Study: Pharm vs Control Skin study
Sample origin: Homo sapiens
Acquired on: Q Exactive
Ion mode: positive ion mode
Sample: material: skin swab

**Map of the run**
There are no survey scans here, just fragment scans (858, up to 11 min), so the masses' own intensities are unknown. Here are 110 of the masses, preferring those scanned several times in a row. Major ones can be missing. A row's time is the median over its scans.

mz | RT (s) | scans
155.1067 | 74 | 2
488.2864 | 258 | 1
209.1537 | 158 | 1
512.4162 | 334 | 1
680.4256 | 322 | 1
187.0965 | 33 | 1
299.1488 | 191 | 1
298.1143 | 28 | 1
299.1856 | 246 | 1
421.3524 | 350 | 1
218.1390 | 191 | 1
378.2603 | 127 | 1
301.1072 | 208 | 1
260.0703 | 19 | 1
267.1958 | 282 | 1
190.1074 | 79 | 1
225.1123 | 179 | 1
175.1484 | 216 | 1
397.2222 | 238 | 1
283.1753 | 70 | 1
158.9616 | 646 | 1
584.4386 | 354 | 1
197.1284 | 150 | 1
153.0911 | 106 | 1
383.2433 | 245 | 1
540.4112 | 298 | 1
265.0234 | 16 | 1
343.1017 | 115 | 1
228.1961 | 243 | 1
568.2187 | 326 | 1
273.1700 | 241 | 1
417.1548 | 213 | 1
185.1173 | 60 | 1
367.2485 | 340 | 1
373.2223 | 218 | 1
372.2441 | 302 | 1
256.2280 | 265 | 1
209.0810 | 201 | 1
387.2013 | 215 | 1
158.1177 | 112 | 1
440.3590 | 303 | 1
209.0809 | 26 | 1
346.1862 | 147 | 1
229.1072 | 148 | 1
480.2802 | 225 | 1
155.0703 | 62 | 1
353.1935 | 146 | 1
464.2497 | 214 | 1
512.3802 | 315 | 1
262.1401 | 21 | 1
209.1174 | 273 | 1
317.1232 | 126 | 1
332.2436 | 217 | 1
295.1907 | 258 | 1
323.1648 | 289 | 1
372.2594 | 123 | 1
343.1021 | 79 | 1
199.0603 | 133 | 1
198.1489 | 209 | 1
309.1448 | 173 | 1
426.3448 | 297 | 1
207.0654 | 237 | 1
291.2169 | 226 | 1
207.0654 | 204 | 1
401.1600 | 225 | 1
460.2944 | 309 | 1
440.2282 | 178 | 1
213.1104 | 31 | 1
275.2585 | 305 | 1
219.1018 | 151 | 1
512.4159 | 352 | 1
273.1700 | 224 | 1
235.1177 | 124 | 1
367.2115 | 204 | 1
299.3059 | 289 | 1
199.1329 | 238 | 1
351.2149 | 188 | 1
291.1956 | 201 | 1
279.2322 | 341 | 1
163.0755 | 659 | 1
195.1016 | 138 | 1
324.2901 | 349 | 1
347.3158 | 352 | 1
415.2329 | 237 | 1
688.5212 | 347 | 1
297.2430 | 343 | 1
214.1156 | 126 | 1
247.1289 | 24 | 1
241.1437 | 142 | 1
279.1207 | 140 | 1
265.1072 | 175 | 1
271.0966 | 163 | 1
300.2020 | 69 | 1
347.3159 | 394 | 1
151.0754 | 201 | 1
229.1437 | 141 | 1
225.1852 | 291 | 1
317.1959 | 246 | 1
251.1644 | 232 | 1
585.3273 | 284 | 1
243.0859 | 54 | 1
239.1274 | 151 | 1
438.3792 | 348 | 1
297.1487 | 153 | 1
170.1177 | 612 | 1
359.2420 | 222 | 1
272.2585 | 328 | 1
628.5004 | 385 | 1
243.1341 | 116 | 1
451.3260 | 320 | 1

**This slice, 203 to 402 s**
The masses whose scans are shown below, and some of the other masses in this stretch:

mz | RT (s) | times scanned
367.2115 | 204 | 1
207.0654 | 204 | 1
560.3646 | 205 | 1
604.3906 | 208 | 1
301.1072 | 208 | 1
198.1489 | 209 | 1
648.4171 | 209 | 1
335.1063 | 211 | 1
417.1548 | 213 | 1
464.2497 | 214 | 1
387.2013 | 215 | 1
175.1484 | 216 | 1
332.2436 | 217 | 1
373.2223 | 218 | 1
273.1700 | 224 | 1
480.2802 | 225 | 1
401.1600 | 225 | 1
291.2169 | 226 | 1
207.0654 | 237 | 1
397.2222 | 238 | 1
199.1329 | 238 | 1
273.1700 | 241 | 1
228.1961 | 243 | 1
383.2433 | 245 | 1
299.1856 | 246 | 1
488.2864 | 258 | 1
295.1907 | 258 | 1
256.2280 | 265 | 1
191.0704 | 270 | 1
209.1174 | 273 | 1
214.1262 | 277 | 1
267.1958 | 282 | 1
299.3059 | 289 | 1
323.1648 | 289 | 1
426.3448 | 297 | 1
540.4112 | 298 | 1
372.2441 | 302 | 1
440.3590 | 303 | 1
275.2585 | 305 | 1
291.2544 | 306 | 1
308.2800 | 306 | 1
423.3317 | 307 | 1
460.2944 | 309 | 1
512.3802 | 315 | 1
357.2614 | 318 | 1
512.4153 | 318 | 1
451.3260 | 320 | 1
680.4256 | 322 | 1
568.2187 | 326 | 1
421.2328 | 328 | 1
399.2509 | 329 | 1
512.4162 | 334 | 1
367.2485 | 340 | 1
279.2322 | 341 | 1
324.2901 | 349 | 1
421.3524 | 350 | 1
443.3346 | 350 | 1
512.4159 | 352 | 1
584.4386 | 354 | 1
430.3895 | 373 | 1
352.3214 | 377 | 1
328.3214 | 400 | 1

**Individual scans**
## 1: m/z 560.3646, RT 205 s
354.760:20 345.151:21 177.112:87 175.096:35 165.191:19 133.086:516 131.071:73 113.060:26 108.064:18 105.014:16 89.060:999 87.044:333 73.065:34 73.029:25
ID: C25H54NO12+; most likely C25H50O12 as [M+NH4]+. No structure assigned. Class: Organooxygen compounds.
Chance of each structure for C25H50O12 [M+NH4]+: C=CCOCCOCCOCCOCCOCCOCCOCCOCCOCCOCCOCCO (0.44); CC(C)(C)OC(=O)CCOCCOCCOCCOCCOCCOCCOCCOCCOCCO (0.05); C=C(C)OCCOCCOCCOCCOCCOCCOCCOCCOCCOCCOCCO (in silico) (0.03); none of these (0.48)

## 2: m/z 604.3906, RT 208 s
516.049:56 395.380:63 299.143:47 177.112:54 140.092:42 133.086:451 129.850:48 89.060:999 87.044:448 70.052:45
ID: C27H58NO13+; most likely C27H54O13 as [M+NH4]+. No structure assigned.
Chance of each structure for C27H54O13 [M+NH4]+: CC(C)(C)OC(=O)CCOCCOCCOCCOCCOCCOCCOCCOCCOCCOCCO (0.29); C=CCOCCOCCOCCOCCOCCOCCOCCOCCOCCOCCOCCOCCO (0.14); COC(=O)CCOCCOCCOCCOCCOCCOCCOCCOCCOCCOCCOC(C)C (0.08); none of these (0.49)

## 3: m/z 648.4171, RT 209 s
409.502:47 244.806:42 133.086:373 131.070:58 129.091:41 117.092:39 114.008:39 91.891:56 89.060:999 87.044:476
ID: C29H62NO14+; most likely C29H58O14 as [M+NH4]+. No structure assigned.
Chance of each structure for C29H58O14 [M+NH4]+: COC(=O)CCOCCOCCOCCOCCOCCOCCOCCOCCOCCOCCOCCOC(C)C (0.24); C=CCOCCOCCOCCOCCOCCOCCOCCOCCOCCOCCOCCOCCOCCO (0.20); CC(C)(C)OC(=O)CCOCCOCCOCCOCCOCCOCCOCCOCCOCCOCCOCCO (0.07); none of these (0.49)

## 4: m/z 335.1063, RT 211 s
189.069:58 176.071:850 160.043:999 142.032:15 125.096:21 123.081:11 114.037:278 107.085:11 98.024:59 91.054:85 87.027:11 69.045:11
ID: [M+H]+, C16H18N2O4S, CC1(C)SC2C(NC(=O)Cc3ccccc3)C(=O)N2C1C(=O)O, Penicillin G [level 2]. Belongs to Organic acids and derivatives > Carboxylic acids and derivatives.

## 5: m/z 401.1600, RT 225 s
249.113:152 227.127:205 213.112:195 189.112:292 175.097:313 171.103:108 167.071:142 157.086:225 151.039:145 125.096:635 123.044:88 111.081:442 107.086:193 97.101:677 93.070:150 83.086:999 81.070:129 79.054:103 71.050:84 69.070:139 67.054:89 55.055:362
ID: Formula only (level 4): C22H24O7, [M+H]+.

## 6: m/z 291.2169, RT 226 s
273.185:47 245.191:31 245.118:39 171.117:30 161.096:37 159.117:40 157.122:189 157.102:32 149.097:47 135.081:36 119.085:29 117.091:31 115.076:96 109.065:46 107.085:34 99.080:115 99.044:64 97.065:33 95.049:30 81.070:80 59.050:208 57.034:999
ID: The ion is C15H31O5+. Possibly formed in the source.

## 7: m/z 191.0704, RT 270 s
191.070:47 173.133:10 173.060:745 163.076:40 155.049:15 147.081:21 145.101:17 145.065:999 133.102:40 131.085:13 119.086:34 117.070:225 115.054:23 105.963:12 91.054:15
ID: The ion is C11H11O3+.

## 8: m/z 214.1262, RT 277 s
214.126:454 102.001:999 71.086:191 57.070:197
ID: C11H19NOS, seen as [M+H]+; assigned to Octhilinone, CCCCCCCCn1sccc1=O.
Chance of each structure for C11H19NOS [M+H]+: Octhilinone, CCCCCCCCn1sccc1=O (0.97); none of these (0.03)

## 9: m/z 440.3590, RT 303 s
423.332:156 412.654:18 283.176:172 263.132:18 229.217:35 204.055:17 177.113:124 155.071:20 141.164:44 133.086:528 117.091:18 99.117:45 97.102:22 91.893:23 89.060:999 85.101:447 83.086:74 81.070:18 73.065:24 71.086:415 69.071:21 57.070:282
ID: Precursor loses NH3 to 423.332. Tentatively CCCCCCCCCCOCCOCCOCCOCCOCCOCCO or a related isomer (C22H46O7, [M+NH4]+). Class: Organooxygen compounds.

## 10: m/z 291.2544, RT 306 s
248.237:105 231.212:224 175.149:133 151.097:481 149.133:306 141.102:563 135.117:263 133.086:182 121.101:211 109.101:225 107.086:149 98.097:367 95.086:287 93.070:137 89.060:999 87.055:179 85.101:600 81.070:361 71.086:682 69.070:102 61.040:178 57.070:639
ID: Tentatively 2-[2-(2-decoxyethoxy)ethoxy]ethanol, CCCCCCCCCCOCCOCCOCCO or a related isomer (C16H34O4, [M+H]+). Class: Organooxygen compounds.
Chance of each structure for C16H34O4 [M+H]+: 2-[2-(2-decoxyethoxy)ethoxy]ethanol, CCCCCCCCCCOCCOCCOCCO (0.43); none of these (0.57)

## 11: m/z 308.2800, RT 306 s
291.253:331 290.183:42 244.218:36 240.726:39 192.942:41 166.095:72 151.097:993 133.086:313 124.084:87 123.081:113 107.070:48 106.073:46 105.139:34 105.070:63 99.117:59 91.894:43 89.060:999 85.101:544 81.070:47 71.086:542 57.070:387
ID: Comes out with scan 10, and together they fit one molecule, C16H34O4, as [M+H]+ there and [M+NH4]+ here. So this ion is probably C16H38NO4+.
Chance of each structure for C16H34O4 [M+NH4]+: 2-[2-(2-decoxyethoxy)ethoxy]ethanol, CCCCCCCCCCOCCOCCOCCO (0.49); 2-[2-[2-(8-methylnonoxy)ethoxy]ethoxy]ethanol, CC(C)CCCCCCCOCCOCCOCCO (0.14); 2-[2-[2-(3-methylnonoxy)ethoxy]ethoxy]ethanol, CCCCCCC(C)CCOCCOCCOCCO (0.06); 2-[2-[2-(7-methylnonoxy)ethoxy]ethoxy]ethanol, CCC(C)CCCCCCOCCOCCOCCO (0.04); none of these (0.27)

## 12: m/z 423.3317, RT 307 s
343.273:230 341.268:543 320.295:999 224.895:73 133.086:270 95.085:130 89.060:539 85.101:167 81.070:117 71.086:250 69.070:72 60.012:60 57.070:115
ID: Appears at about the same time as scan 9, and together they fit one molecule, C22H46O7, as [M+NH4]+ there and [M+H]+ here. The ion is then C22H47O7+.

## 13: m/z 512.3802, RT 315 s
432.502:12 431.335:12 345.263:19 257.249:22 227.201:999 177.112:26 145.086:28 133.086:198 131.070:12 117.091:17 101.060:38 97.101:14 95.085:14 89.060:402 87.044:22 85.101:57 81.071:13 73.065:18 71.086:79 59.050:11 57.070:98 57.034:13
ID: C25H54NO9+; most likely C25H50O9 as [M+NH4]+. No structure assigned.

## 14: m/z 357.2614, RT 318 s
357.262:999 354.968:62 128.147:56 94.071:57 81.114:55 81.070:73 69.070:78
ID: The ion is C18H38NaO5+. This ion alone may not settle the call.

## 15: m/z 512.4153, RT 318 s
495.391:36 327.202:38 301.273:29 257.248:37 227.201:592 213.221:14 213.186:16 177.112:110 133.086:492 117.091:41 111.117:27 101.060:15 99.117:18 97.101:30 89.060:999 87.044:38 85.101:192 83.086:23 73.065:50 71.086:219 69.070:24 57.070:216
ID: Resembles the [M+NH4]+ spectrum of Polidocanol (CCCCCCCCCCCCOCCOCCOCCOCCOCCOCCOCCOCCOCCO, m/z 600.4681); the precursor differs by -C4H8O2. (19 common, 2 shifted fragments) Formula C26H54O8, [M+NH4]+. The formula is firmer than the structure.

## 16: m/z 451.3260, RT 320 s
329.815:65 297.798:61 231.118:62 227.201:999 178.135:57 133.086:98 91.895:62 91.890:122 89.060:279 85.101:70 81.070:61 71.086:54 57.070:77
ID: Low-mass fragments fit 133.086 C6H13O3+, 89.060 C4H9O2+, 85.101 C6H13+, 81.070 C6H9+, 57.070 C4H9+. Candidate ion formulas, none certain: C23H47O8+ 0.42.

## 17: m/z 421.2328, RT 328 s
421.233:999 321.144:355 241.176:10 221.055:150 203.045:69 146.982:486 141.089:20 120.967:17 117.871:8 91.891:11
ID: C18H39NaO7P+; most likely C18H39O7P as [M+Na]+. No structure assigned. Class: Organic phosphoric acids and derivatives.
Chance of each structure for C18H39O7P [M+Na]+: Tri(butoxyethyl)phosphate, CCCCOCCOP(=O)(OCCOCCCC)OCCOCCCC (0.17); none of these (0.83)

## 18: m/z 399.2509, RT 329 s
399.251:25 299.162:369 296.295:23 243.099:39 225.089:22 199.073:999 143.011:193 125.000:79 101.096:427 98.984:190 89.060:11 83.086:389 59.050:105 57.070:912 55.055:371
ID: Appears at about the same time as scan 17, and the two masses fit one molecule, C18H39O7P, as [M+Na]+ there and [M+H]+ here. C18H39O7P, seen as [M+H]+; assigned to Tri(butoxyethyl)phosphate, CCCCOCCOP(=O)(OCCOCCCC)OCCOCCCC. Class: Organic phosphoric acids and derivatives.
Chance of each structure for C18H39O7P [M+H]+: Tri(butoxyethyl)phosphate, CCCCOCCOP(=O)(OCCOCCCC)OCCOCCCC (0.97); none of these (0.03)

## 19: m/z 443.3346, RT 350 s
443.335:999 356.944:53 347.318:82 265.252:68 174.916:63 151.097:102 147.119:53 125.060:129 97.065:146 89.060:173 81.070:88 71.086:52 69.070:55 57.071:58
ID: C23H48NaO6+; most likely C23H48O6 as [M+Na]+. No structure assigned. This ion alone may not settle the call.

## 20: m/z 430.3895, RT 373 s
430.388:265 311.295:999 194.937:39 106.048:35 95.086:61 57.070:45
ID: The ion is C25H52NO4+. Class: Fatty Acyls.
Chance of each structure for C25H52NO4 [M]+: bis(2-hydroxyethyl)-methyl-(2-octadecanoyloxyethyl)azanium, CCCCCCCCCCCCCCCCCC(=O)OCC[N+](C)(CCO)CCO (0.36); none of these (0.64)

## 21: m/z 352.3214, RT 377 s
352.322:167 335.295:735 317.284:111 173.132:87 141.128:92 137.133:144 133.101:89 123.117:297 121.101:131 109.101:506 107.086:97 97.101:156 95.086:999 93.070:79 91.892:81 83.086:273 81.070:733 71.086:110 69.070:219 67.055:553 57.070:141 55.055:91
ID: Precursor loses NH3 to 335.295, H2O + NH3 to 317.284. Tentatively the lipid FA 22:3 (C22H38O2, [M+NH4]+).

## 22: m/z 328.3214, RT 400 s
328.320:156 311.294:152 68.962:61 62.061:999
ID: Precursor loses NH3 to 311.294. Likely NAE 18:0, CCCCCCCCCCCCCCCCCC(=O)NCCO or a close isomer (C20H41NO2, [M+H]+).
Chance of each structure for C20H41NO2 [M+H]+: NAE 18:0, CCCCCCCCCCCCCCCCCC(=O)NCCO (0.41); none of these (0.59)

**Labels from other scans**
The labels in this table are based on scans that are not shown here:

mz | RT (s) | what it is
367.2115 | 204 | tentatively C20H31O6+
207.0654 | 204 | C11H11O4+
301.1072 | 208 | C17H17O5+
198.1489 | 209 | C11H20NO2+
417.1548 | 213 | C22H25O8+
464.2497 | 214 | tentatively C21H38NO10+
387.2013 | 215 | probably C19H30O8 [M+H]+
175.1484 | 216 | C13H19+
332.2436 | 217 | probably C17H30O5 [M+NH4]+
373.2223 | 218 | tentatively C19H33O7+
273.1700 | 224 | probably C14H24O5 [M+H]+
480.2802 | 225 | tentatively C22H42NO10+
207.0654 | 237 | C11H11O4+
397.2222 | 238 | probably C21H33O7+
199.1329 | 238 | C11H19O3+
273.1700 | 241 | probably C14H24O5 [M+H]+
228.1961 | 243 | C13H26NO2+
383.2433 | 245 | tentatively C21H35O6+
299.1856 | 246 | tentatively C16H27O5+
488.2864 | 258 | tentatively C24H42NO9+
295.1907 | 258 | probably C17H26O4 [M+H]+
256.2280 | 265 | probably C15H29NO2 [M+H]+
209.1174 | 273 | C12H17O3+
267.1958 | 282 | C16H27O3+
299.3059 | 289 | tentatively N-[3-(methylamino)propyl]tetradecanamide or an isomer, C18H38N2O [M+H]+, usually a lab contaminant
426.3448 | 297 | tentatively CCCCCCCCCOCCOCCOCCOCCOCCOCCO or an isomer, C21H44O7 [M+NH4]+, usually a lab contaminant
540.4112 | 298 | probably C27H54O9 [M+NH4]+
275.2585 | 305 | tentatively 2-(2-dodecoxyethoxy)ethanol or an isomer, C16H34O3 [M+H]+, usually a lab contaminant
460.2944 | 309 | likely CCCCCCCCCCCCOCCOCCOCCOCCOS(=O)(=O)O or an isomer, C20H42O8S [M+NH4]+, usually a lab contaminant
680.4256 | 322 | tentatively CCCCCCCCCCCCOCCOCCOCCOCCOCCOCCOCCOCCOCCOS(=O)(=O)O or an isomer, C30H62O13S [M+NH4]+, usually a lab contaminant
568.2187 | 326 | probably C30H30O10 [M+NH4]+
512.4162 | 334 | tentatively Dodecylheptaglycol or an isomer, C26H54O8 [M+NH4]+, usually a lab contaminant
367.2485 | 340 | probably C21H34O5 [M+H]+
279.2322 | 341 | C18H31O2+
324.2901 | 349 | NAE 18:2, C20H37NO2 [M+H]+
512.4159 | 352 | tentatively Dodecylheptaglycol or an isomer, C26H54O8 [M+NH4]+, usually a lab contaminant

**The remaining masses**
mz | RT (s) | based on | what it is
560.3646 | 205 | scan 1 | probably C25H50O12 [M+NH4]+
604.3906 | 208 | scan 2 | probably C27H54O13 [M+NH4]+
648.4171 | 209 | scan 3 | probably C29H58O14 [M+NH4]+
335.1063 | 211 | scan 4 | putatively Penicillin G, C16H18N2O4S [M+H]+
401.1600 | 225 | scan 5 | probably C22H24O7 [M+H]+
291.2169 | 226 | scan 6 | C15H31O5+
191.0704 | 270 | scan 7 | C11H11O3+
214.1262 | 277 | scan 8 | Octhilinone, C11H19NOS [M+H]+, usually a lab contaminant
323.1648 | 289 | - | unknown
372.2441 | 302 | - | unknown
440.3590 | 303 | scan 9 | tentatively CCCCCCCCCCOCCOCCOCCOCCOCCOCCO or an isomer, C22H46O7 [M+NH4]+, usually a lab contaminant
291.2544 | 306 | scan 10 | tentatively 2-[2-(2-decoxyethoxy)ethoxy]ethanol or an isomer, C16H34O4 [M+H]+, usually a lab contaminant
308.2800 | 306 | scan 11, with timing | probably [M+NH4]+ of the molecule that gives 291.2544 (tentatively 2-[2-(2-decoxyethoxy)ethoxy]ethanol or an isomer), usually a lab contaminant
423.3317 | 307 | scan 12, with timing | probably [M+H]+ of the molecule that gives 440.3590 (tentatively CCCCCCCCCCOCCOCCOCCOCCOCCOCCO or an isomer), usually a lab contaminant
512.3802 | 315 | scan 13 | probably C25H50O9 [M+NH4]+
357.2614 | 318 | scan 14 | probably C18H38NaO5+
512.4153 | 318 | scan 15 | probably C26H54O8 [M+NH4]+, in a PEG-type series, so probably a contaminant
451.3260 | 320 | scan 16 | unknown
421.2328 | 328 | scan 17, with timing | probably [M+Na]+ of the molecule that gives 399.2509 (Tri(butoxyethyl)phosphate), usually a lab contaminant
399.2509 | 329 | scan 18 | Tri(butoxyethyl)phosphate, C18H39O7P [M+H]+, usually a lab contaminant
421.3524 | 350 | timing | probably [M+H]+ of the molecule that gives 443.3346 (C23H48O6)
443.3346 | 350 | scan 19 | probably C23H48O6 [M+Na]+
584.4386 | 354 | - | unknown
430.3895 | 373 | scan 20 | C25H52NO4+
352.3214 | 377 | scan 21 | tentatively FA 22:3, C22H38O2 [M+NH4]+
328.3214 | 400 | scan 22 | likely NAE 18:0 or an isomer, C20H41NO2 [M+H]+

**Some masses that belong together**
- At 303 s, 2 masses probably come from one molecule, tentatively CCCCCCCCCCOCCOCCOCCOCCOCCOCCO or an isomer (C22H46O7), usually a lab contaminant: 440.3590 [M+NH4]+ and 423.3317 [M+H]+.
- At 306 s, 2 masses probably come from one molecule, tentatively 2-[2-(2-decoxyethoxy)ethoxy]ethanol or an isomer (C16H34O4), usually a lab contaminant: 291.2544 [M+H]+ and 308.2800 [M+NH4]+.
- At 329 s, 2 masses probably come from one molecule, Tri(butoxyethyl)phosphate (C18H39O7P), usually a lab contaminant: 399.2509 [M+H]+ and 421.2328 [M+Na]+.
- At 350 s, 2 masses probably come from one molecule, C23H48O6: 443.3346 [M+Na]+ and 421.3524 [M+H]+.